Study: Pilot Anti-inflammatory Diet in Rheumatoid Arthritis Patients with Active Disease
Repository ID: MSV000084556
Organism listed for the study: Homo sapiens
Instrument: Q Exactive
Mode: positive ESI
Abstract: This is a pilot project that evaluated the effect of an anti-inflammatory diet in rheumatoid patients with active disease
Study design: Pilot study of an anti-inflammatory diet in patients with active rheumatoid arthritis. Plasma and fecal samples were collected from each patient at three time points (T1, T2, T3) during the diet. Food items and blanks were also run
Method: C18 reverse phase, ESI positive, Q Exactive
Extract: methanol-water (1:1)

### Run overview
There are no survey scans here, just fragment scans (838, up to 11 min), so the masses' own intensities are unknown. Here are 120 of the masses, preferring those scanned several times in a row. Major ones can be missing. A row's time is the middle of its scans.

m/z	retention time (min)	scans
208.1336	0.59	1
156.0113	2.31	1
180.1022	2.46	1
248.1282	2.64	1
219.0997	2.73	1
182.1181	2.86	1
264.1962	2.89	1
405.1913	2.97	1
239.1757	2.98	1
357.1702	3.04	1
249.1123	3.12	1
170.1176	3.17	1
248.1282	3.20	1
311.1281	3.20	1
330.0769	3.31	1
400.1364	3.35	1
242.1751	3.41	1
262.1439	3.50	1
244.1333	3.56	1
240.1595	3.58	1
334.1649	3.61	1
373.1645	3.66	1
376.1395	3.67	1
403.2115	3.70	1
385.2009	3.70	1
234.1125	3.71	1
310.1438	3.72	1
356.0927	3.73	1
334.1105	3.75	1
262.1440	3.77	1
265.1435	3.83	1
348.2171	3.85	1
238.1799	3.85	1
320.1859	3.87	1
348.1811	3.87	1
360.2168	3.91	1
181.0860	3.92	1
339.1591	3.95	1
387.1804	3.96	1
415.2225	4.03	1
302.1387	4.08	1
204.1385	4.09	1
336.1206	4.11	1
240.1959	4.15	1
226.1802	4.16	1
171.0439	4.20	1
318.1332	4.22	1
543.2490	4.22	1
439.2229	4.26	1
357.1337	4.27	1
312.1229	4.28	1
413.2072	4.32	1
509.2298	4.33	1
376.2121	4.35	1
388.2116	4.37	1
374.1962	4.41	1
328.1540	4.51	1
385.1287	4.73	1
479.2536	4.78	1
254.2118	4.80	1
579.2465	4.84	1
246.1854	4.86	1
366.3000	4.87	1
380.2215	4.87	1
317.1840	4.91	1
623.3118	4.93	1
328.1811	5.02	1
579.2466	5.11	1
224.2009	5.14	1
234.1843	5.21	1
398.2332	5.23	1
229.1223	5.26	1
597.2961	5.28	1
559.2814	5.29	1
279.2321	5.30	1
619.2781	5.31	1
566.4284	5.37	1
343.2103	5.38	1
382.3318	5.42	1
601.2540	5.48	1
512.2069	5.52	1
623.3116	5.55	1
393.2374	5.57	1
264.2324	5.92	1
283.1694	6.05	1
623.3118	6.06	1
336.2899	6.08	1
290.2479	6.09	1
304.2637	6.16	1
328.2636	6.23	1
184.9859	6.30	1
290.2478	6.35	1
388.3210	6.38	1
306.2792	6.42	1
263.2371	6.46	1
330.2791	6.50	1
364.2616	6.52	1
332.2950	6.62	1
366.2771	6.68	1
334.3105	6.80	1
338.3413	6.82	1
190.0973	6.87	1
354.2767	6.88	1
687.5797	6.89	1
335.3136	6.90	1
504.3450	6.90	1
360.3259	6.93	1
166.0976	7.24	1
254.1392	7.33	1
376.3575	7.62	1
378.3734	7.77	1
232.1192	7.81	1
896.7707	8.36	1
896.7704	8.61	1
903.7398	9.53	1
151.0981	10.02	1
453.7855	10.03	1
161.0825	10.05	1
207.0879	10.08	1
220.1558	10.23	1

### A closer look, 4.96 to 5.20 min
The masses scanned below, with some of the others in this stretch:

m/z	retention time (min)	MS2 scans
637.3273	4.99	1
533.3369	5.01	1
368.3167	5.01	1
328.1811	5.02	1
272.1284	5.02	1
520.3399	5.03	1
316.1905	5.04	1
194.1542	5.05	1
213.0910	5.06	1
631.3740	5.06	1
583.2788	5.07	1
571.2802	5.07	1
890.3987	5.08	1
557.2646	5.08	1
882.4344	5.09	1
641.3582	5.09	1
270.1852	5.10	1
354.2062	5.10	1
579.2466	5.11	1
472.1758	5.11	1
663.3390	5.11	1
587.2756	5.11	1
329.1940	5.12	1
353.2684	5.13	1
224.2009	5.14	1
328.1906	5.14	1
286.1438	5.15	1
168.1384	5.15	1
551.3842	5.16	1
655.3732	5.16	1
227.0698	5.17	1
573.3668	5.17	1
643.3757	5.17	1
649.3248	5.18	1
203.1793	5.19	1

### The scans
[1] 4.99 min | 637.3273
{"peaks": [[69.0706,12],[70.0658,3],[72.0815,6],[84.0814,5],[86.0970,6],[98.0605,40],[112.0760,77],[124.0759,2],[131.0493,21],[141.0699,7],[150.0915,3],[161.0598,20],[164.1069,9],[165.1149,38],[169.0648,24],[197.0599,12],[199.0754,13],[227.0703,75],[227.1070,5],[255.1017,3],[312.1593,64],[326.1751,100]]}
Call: Small ions: 164.1069 C10H14NO+, 141.0699 C11H9+, 112.0760 C6H10NO+, 98.0605 C5H8NO+, 86.0970 C5H12N+, 84.0814 C5H10N+, 72.0815 C4H10N+, 69.0706 C5H9+. Tentative formulas, best first: C39H45N2O6+, score 0.21. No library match.

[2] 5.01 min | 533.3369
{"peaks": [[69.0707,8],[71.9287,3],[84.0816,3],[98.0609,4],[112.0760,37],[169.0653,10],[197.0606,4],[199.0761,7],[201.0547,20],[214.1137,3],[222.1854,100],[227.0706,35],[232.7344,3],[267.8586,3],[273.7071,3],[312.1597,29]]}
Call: Small ions: 112.0760 C6H10NO+. Tentative formulas, best first: C33H45N2O4+, score 0.31. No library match.

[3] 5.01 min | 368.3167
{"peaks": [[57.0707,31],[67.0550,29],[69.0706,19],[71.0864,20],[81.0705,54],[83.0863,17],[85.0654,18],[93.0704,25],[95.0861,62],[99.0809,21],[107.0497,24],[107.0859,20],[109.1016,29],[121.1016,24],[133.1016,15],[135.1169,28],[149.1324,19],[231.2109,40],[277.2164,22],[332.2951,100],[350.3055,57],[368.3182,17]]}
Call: Composition C22H42NO3+; not identified further.
Peaks:
57.0707 = C4H9+
67.0550 = C5H7+
69.0706 = C5H9+
71.0864 = C5H11+
81.0705 = C6H9+
83.0863 = C6H11+
85.0654 = C5H9O+
93.0704 = C7H9+
95.0861 = C7H11+
99.0809 = C6H11O+
107.0497 = C7H7O+
107.0859 = C8H11+
109.1016 = C8H13+
121.1016 = C9H13+
133.1016 = C10H13+
135.1169 = C10H15+
149.1324 = C11H17+
332.2951 = C22H38NO+ (loss of 2 H2O)
350.3055 = C22H40NO2+ (loss of H2O)
368.3182 = C22H42NO3+ (precursor)

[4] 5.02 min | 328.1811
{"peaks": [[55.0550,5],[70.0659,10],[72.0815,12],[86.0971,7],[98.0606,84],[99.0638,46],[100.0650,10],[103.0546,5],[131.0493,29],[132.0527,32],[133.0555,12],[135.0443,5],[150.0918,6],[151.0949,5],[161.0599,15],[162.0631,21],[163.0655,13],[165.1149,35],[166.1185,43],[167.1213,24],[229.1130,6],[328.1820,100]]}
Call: Small ions: 103.0546 C8H7+, 98.0606 C5H8NO+, 86.0971 C5H12N+, 72.0815 C4H10N+. No formula scored well. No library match.

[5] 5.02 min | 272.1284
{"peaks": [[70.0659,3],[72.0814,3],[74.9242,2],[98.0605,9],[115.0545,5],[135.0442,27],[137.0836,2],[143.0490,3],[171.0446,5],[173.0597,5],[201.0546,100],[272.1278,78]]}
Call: Composition C16H18NO3+; not identified further.
Peaks:
98.0605 = C5H8NO+
115.0545 = C9H7+
135.0442 = C8H7O2+
171.0446 = C11H7O2+
173.0597 = C11H9O2+ (loss of C5H9NO)
201.0546 = C12H9O3+ (loss of C4H9N)
272.1278 = C16H18NO3+ (precursor)

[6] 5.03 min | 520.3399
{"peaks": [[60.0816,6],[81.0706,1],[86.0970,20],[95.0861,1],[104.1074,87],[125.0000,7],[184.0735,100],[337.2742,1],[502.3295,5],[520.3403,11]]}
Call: Level 3: LPC 18:2 | C26H50NO7P | [M+H]+.
Peaks:
60.0816 = C3H10N+
86.0970 = C5H12N+
104.1074 = C5H14NO+
125.0000 = C2H6O4P+
184.0735 = C5H15NO4P+
502.3295 = C26H49NO6P+ (loss of H2O)
520.3403 = C26H51NO7P+ (precursor)

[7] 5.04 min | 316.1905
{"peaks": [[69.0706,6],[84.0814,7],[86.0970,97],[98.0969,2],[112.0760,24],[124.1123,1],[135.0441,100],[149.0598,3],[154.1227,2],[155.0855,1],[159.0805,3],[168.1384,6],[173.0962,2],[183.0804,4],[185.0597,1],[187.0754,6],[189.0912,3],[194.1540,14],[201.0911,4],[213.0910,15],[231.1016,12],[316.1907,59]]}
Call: C19H25NO3, [M+H]+: piperettine or an isomer (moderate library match). O=C(CCCCC=Cc1ccc2c(c1)OCO2)N1CCCCC1.
Peaks:
84.0814 = C5H10N+
86.0970 = C5H12N+
98.0969 = C6H12N+
112.0760 = C6H10NO+
135.0441 = C8H7O2+
173.0962 = C12H13O+
187.0754 = C12H11O2+
189.0912 = C12H13O2+
194.1540 = C12H20NO+
213.0910 = C14H13O2+
231.1016 = C14H15O3+ (loss of C5H11N)
316.1907 = C19H26NO3+ (precursor)

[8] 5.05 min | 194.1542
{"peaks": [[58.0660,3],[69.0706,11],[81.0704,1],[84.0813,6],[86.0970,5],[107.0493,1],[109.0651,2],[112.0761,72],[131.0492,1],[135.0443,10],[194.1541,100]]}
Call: Composition C12H20NO+; not identified further.
Peaks:
58.0660 = C3H8N+
69.0706 = C5H9+
84.0813 = C5H10N+
86.0970 = C5H12N+
112.0761 = C6H10NO+ (loss of C6H10)
194.1541 = C12H20NO+ (precursor)

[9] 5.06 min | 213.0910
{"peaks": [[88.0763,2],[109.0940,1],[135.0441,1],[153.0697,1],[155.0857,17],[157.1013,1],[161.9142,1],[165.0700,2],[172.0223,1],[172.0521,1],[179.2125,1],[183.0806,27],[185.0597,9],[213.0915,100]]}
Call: Composition C14H13O2+; not identified further.
Peaks:
135.0441 = C8H7O2+ (loss of C6H6)
153.0697 = C12H9+ (loss of C2H4O2)
155.0857 = C12H11+ (loss of C2H2O2)
157.1013 = C12H13+ (loss of C2O2)
165.0700 = C13H9+ (loss of CH4O2)
183.0806 = C13H11O+ (loss of CH2O)
185.0597 = C12H9O2+ (loss of C2H4)
213.0915 = C14H13O2+ (precursor)

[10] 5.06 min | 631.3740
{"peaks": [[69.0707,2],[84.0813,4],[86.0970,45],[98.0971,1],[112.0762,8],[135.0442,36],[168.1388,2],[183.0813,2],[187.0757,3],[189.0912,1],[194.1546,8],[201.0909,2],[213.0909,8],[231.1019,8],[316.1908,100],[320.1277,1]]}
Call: Composition C38H51N2O6+; not identified further.
Peaks:
86.0970 = C5H12N+
112.0762 = C6H10NO+
135.0442 = C8H7O2+
194.1546 = C12H20NO+
213.0909 = C14H13O2+
231.1019 = C14H15O3+
316.1908 = C19H26NO3+

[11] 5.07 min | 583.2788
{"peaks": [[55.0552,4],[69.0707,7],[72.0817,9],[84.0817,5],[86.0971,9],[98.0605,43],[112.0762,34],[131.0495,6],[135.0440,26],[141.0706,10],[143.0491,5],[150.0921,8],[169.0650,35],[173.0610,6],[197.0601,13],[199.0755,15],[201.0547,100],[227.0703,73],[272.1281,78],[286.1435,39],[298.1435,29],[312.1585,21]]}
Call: Small ions: 150.0921 C9H12NO+, 141.0706 C11H9+, 112.0762 C6H10NO+, 98.0605 C5H8NO+, 86.0971 C5H12N+. No formula scored well. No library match.

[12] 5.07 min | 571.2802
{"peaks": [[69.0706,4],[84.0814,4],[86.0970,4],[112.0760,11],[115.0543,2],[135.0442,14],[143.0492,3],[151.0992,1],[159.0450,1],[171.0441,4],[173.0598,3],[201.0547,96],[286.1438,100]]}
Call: Composition C34H39N2O6+; not identified further.
Peaks:
84.0814 = C5H10N+
86.0970 = C5H12N+
112.0760 = C6H10NO+
135.0442 = C8H7O2+
201.0547 = C12H9O3+
286.1438 = C17H20NO3+

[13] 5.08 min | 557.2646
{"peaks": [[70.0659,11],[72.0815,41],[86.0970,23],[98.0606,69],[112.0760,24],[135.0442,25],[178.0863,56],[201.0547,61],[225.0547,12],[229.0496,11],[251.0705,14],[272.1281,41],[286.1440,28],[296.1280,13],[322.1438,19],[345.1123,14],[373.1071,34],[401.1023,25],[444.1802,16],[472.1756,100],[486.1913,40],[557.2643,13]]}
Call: Ion C33H37N2O6+, likely [M+H]+ of C33H36N2O6; structure open.
Peaks:
70.0659 = C4H8N+
72.0815 = C4H10N+
86.0970 = C5H12N+
98.0606 = C5H8NO+
112.0760 = C6H10NO+
135.0442 = C8H7O2+
178.0863 = C10H12NO2+
201.0547 = C12H9O3+
225.0547 = C14H9O3+
229.0496 = C13H9O4+
251.0705 = C16H11O3+
272.1281 = C16H18NO3+
286.1440 = C17H20NO3+
296.1280 = C18H18NO3+
322.1438 = C20H20NO3+
345.1123 = C22H17O4+
373.1071 = C23H17O5+
401.1023 = C24H17O6+
444.1802 = C27H26NO5+
472.1756 = C28H26NO6+ (loss of C5H11N)
486.1913 = C29H28NO6+ (loss of C4H9N)
557.2643 = C33H37N2O6+ (precursor)

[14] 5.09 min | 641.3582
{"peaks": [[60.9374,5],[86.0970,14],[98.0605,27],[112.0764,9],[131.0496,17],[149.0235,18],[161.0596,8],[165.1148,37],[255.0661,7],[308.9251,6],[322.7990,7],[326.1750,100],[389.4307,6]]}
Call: Small ions: 112.0764 C6H10NO+, 98.0605 C5H8NO+, 86.0970 C5H12N+. Tentative formulas, best first: C39H49N2O6+, score 0.14. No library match.

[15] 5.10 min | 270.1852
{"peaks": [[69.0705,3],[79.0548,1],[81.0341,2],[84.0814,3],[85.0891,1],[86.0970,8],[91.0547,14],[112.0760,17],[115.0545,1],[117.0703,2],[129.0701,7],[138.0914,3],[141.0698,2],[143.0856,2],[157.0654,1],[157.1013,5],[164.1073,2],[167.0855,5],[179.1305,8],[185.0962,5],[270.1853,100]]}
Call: Ion C18H24NO+, likely [M+H]+ of C18H23NO; structure open.
Peaks:
69.0705 = C5H9+
79.0548 = C6H7+
81.0341 = C5H5O+
84.0814 = C5H10N+
86.0970 = C5H12N+
91.0547 = C7H7+
112.0760 = C6H10NO+
115.0545 = C9H7+
117.0703 = C9H9+
129.0701 = C10H9+
138.0914 = C8H12NO+
141.0698 = C11H9+
143.0856 = C11H11+
157.1013 = C12H13+
164.1073 = C10H14NO+
167.0855 = C13H11+
179.1305 = C11H17NO+•
185.0962 = C13H13O+ (loss of C5H11N)
270.1853 = C18H24NO+ (precursor)
Ranked candidates for C18H23NO [M+H]+:
O=C(C=CC=CCCc1ccccc1)N1CCCCC1 (in silico), p=15%
none of these, p=85%

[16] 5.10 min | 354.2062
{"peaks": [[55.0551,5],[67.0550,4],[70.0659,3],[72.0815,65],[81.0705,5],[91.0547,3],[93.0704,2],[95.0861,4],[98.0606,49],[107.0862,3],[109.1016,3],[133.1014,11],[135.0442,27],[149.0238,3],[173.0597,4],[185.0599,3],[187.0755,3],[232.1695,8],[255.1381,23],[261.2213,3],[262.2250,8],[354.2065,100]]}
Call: Composition C22H28NO3+; not identified further.
Peaks:
55.0551 = C4H7+
67.0550 = C5H7+
70.0659 = C4H8N+
72.0815 = C4H10N+
81.0705 = C6H9+
91.0547 = C7H7+
95.0861 = C7H11+
98.0606 = C5H8NO+
107.0862 = C8H11+
133.1014 = C10H13+
135.0442 = C8H7O2+
149.0238 = C8H5O3+
173.0597 = C11H9O2+
187.0755 = C12H11O2+
232.1695 = C15H22NO+
255.1381 = C17H19O2+ (loss of C5H9NO)
354.2065 = C22H28NO3+ (precursor)

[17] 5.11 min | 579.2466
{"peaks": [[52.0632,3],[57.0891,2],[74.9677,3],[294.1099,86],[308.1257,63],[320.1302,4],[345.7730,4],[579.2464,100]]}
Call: Comes out with scan 13, and together they fit one molecule, C33H36N2O6, as [M+H]+ there and [M+Na]+ here. That would make the ion C33H36N2NaO6+.
Peaks:
294.1099 = C16H17NNaO3+
308.1257 = C17H19NNaO3+
579.2464 = C33H36N2NaO6+ (precursor)

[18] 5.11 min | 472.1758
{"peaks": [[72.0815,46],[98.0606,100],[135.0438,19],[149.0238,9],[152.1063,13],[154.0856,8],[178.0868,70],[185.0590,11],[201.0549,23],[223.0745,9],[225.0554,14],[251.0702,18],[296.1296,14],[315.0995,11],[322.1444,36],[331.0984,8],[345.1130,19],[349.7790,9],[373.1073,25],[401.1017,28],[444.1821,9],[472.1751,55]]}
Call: Small ions: 98.0606 C5H8NO+. No formula scored well. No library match.

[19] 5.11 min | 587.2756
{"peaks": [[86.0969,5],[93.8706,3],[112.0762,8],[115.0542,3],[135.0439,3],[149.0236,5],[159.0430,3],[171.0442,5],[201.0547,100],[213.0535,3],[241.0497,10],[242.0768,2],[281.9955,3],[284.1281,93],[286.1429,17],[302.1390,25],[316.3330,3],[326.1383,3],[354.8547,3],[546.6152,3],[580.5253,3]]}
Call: Ion formula probably C34H39N2O7+.
Peaks:
86.0969 = C5H12N+
112.0762 = C6H10NO+
149.0236 = C8H5O3+
171.0442 = C11H7O2+
201.0547 = C12H9O3+
241.0497 = C14H9O4+
284.1281 = C17H18NO3+
302.1390 = C17H20NO4+

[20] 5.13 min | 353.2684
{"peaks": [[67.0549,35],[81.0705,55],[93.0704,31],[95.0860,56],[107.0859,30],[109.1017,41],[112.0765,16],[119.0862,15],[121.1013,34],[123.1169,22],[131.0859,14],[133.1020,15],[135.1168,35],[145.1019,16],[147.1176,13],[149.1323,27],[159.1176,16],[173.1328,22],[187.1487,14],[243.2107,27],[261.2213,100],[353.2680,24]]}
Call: Lipid MG 18:3 (C21H36O4, [M+H]+); chains and positions are not fixed.
Peaks:
67.0549 = C5H7+
81.0705 = C6H9+
93.0704 = C7H9+
95.0860 = C7H11+
107.0859 = C8H11+
109.1017 = C8H13+
119.0862 = C9H11+
121.1013 = C9H13+
123.1169 = C9H15+
131.0859 = C10H11+
133.1020 = C10H13+
135.1168 = C10H15+
145.1019 = C11H13+
147.1176 = C11H15+
149.1323 = C11H17+
159.1176 = C12H15+
173.1328 = C13H17+
187.1487 = C14H19+
243.2107 = C18H27+
261.2213 = C18H29O+ (loss of C3H8O3)
353.2680 = C21H37O4+ (precursor)

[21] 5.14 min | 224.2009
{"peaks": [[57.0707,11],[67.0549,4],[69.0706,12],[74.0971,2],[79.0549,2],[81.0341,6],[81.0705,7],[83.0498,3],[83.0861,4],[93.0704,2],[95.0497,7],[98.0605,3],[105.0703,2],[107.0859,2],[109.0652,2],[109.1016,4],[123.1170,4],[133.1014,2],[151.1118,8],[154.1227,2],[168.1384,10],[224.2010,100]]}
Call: [M+H]+, C14H25NO, CCCCCC=CC=CC(=O)NCC(C)C, Pellitorine [level 2].
Peaks:
57.0707 = C4H9+
67.0549 = C5H7+
69.0706 = C5H9+
74.0971 = C4H12N+ (piece *NCC(C)C)
79.0549 = C6H7+
81.0341 = C5H5O+
81.0705 = C6H9+
83.0498 = C5H7O+
83.0861 = C6H11+
93.0704 = C7H9+
95.0497 = C6H7O+
98.0605 = C5H8NO+
109.0652 = C7H9O+
109.1016 = C8H13+
123.1170 = C9H15+ (piece *C=CC=CCCCCC)
151.1118 = C10H15O+ (piece *C(=O)C=CC=CCCCCC)
154.1227 = C9H16NO+ (piece *C=CC=CC(=O)NCC(C)C)
168.1384 = C10H18NO+ (loss of C4H8)
224.2010 = C14H26NO+ (precursor)

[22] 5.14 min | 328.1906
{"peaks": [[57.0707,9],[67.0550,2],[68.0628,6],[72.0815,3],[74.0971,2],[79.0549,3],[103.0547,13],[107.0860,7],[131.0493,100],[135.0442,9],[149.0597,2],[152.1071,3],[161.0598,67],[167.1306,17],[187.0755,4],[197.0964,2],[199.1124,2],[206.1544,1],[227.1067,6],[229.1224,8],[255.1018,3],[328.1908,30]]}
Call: Composition C20H26NO3+; not identified further.
Peaks:
57.0707 = C4H9+
103.0547 = C8H7+
107.0860 = C8H11+
131.0493 = C9H7O+
135.0442 = C8H7O2+
161.0598 = C10H9O2+
227.1067 = C15H15O2+
229.1224 = C15H17O2+ (loss of C5H9NO)
328.1908 = C20H26NO3+ (precursor)

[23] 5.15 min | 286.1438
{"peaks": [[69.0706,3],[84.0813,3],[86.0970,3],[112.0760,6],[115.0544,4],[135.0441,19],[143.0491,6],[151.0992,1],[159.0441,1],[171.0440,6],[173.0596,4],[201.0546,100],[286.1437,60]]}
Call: C17H19NO3, seen as [M+H]+. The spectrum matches Piperine, O=C(C=CC=Cc1ccc2c(c1)OCO2)N1CCCCC1 (MSI level 2).
Peaks:
69.0706 = C5H9+
84.0813 = C5H10N+ tetrahydropyridinium (piperidine type)
86.0970 = C5H12N+ (piece *N1CCCCC1)
112.0760 = C6H10NO+ (piece *C(=O)N1CCCCC1)
115.0544 = C9H7+
135.0441 = C8H7O2+
143.0491 = C10H7O+
159.0441 = C10H7O2+
171.0440 = C11H7O2+
173.0596 = C11H9O2+ (piece *C=CC=Cc1ccc2c(c1)OCO2)
201.0546 = C12H9O3+ (piece *C(=O)C=CC=Cc1ccc2c(c1)OCO2)
286.1437 = C17H20NO3+ (precursor)

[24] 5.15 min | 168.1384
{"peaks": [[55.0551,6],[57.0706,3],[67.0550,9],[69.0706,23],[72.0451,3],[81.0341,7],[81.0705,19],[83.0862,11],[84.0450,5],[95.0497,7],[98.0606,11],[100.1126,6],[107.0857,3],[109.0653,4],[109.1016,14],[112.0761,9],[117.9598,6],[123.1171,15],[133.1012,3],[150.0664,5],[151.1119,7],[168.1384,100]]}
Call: Composition C10H18NO+; not identified further. May be an in-source fragment.
Peaks:
55.0551 = C4H7+
57.0706 = C4H9+
67.0550 = C5H7+
69.0706 = C5H9+ (loss of C5H9NO)
72.0451 = C3H6NO+ (loss of C7H12)
81.0341 = C5H5O+ (loss of C5H13N)
81.0705 = C6H9+ (loss of C4H9NO)
83.0862 = C6H11+ (loss of C4H7NO)
84.0450 = C4H6NO+ (loss of C6H12)
95.0497 = C6H7O+ (loss of C4H11N)
98.0606 = C5H8NO+ (loss of C5H10)
100.1126 = C6H14N+ (loss of C4H4O)
107.0857 = C8H11+ (loss of C2H7NO)
109.0653 = C7H9O+ (loss of C3H9N)
109.1016 = C8H13+ (loss of C2H5NO)
112.0761 = C6H10NO+ (loss of C4H8)
123.1171 = C9H15+ (loss of CH3NO)
133.1012 = C10H13+ (loss of H2O + NH3)
151.1119 = C10H15O+ (loss of NH3)
168.1384 = C10H18NO+ (precursor)

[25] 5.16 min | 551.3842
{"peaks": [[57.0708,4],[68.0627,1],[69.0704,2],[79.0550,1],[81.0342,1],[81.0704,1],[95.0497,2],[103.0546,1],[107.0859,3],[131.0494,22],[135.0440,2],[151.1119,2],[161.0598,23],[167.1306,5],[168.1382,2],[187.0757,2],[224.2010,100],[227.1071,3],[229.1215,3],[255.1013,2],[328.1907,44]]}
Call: Tentative formulas, best first: C34H51N2O4+, score 0.65. Under C34H51N2O4+: fragments: 328.1907 C20H26NO3+, 224.2010 C14H26NO+, 161.0598 C10H9O2+, 131.0494 C9H7O+. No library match.

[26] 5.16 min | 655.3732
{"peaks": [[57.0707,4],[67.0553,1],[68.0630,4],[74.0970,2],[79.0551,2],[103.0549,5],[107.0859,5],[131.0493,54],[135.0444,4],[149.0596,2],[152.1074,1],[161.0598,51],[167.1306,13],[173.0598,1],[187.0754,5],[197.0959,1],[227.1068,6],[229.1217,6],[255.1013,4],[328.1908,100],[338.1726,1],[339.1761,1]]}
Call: Composition C40H51N2O6+; not identified further. Likely class: Benzodioxoles.
Peaks:
57.0707 = C4H9+
103.0549 = C8H7+
107.0859 = C8H11+
131.0493 = C9H7O+
135.0444 = C8H7O2+
161.0598 = C10H9O2+
187.0754 = C12H11O2+
227.1068 = C15H15O2+
255.1013 = C16H15O3+
328.1908 = C20H26NO3+

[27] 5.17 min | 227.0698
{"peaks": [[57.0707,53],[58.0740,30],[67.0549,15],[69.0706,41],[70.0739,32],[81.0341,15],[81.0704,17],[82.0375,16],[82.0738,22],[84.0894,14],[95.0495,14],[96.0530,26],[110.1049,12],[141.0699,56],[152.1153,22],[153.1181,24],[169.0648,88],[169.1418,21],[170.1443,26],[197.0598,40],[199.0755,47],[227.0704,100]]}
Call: Ion formula probably C14H11O3+. This scan alone may not settle the call.

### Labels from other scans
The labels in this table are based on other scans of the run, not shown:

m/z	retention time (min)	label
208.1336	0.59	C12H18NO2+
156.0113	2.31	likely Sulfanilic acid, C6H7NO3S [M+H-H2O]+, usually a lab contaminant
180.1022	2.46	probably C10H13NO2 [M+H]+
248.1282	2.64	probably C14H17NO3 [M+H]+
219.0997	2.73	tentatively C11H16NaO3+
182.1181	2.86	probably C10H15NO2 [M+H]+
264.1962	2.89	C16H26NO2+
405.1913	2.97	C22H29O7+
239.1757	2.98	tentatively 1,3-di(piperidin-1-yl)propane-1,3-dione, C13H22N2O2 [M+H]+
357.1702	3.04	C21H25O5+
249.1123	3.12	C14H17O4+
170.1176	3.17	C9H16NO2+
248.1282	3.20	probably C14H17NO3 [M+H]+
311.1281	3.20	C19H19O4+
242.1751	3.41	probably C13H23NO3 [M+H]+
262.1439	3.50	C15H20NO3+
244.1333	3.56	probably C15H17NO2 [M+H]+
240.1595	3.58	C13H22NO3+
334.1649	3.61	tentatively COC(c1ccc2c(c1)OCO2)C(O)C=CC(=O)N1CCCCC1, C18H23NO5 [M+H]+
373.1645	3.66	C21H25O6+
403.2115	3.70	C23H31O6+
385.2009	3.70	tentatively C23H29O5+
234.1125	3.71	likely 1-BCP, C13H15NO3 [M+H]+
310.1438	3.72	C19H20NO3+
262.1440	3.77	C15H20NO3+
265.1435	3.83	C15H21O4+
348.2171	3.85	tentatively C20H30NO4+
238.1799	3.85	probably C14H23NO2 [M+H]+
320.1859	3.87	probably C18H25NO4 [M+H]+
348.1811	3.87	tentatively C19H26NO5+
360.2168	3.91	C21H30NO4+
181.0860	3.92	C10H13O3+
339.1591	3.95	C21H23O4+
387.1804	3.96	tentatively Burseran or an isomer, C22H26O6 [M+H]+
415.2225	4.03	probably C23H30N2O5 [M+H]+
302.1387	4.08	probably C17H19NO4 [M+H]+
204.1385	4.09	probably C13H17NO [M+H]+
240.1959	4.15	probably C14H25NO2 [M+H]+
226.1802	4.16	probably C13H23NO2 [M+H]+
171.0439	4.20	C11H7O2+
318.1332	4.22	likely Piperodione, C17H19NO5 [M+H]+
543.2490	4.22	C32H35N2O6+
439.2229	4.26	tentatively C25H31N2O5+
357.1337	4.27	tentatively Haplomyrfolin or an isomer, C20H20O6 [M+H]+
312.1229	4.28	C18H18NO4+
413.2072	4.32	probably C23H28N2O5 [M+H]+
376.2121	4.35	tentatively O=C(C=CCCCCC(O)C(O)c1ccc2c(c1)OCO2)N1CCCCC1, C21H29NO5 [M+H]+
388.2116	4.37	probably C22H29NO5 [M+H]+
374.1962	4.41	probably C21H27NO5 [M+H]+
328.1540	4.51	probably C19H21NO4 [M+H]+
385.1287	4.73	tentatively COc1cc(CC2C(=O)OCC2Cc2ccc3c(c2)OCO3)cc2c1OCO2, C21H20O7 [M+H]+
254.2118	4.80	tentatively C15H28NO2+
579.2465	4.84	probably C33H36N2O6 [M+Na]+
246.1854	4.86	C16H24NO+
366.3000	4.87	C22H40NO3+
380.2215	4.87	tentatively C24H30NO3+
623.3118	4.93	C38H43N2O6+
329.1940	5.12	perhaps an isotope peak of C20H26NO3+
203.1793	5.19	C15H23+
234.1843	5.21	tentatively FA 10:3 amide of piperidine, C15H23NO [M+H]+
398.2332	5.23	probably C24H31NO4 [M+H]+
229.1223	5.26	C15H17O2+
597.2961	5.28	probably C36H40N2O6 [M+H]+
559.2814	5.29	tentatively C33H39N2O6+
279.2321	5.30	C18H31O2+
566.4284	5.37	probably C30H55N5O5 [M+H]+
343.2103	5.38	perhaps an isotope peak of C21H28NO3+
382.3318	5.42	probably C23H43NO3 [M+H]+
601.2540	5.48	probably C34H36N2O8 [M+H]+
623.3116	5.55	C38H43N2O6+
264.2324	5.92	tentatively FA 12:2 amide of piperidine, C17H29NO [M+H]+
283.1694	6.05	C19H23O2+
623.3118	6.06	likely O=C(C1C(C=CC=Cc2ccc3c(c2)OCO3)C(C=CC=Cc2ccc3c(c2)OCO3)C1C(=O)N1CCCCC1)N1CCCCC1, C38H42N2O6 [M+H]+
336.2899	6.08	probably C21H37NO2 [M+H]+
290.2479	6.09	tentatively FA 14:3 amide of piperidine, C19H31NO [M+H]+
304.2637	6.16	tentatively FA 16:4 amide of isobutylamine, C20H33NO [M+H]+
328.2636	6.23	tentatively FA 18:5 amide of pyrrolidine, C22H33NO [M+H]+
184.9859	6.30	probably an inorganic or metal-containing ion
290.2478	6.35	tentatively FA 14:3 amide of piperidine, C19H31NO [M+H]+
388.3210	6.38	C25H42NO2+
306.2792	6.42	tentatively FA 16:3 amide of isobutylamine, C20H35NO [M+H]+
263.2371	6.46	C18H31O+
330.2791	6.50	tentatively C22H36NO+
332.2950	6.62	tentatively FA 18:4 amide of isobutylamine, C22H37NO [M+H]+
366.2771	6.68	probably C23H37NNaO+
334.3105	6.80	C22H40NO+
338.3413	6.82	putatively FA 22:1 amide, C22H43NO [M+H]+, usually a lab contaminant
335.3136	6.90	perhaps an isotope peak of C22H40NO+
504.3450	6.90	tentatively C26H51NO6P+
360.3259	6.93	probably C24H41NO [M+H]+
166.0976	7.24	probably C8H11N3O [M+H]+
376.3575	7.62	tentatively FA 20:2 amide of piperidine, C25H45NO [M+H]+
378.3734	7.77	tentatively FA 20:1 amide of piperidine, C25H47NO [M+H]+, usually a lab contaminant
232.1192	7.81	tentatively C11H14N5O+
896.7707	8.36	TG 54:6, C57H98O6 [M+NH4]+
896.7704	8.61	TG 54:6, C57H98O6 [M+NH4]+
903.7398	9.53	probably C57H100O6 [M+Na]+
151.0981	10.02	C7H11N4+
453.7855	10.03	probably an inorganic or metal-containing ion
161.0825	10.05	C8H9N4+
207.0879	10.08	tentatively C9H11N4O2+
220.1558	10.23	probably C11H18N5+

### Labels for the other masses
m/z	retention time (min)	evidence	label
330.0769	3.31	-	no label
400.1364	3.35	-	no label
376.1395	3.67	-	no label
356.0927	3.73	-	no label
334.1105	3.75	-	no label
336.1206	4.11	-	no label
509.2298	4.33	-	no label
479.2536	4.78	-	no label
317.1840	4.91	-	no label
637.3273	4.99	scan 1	no label
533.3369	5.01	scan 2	no label
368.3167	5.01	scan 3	C22H42NO3+
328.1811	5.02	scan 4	no label
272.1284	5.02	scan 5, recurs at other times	C16H18NO3+ (perhaps background, or a peak's tail)
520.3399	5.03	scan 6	LPC 18:2, C26H50NO7P [M+H]+
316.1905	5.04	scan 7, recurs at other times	tentatively piperettine or an isomer, C19H25NO3 [M+H]+ (perhaps background, or a peak's tail)
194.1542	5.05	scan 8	C12H20NO+
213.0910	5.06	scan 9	C14H13O2+
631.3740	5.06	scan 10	C38H51N2O6+
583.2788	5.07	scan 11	no label
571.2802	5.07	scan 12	C34H39N2O6+
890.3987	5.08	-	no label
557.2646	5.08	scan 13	probably C33H36N2O6 [M+H]+
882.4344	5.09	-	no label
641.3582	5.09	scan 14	no label
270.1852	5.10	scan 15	probably C18H23NO [M+H]+
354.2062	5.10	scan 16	C22H28NO3+
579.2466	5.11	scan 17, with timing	probably [M+Na]+ of the molecule that gives 557.2646 (C33H36N2O6)
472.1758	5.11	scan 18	no label
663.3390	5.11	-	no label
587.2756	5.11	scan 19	tentatively C34H39N2O7+
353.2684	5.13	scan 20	MG 18:3, C21H36O4 [M+H]+
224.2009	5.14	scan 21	putatively Pellitorine, C14H25NO [M+H]+
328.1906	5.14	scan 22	C20H26NO3+
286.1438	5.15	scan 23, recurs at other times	putatively Piperine, C17H19NO3 [M+H]+ (perhaps background, or a peak's tail)
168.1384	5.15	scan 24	C10H18NO+
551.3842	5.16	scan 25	no label
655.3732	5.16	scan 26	C40H51N2O6+
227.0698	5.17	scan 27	tentatively C14H11O3+
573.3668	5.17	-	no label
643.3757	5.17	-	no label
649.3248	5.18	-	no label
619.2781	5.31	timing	probably [M+Na]+ of the molecule that gives 597.2961 (C36H40N2O6)
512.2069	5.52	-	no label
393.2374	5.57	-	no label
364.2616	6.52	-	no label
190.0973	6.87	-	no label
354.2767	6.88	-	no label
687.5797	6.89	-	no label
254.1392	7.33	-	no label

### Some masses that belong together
- At 5.08 min, 2 masses probably come from one molecule, C33H36N2O6: 557.2646 [M+H]+ and 579.2466 [M+Na]+.
- At 5.28 min, 2 masses probably come from one molecule, C36H40N2O6: 597.2961 [M+H]+ and 619.2781 [M+Na]+.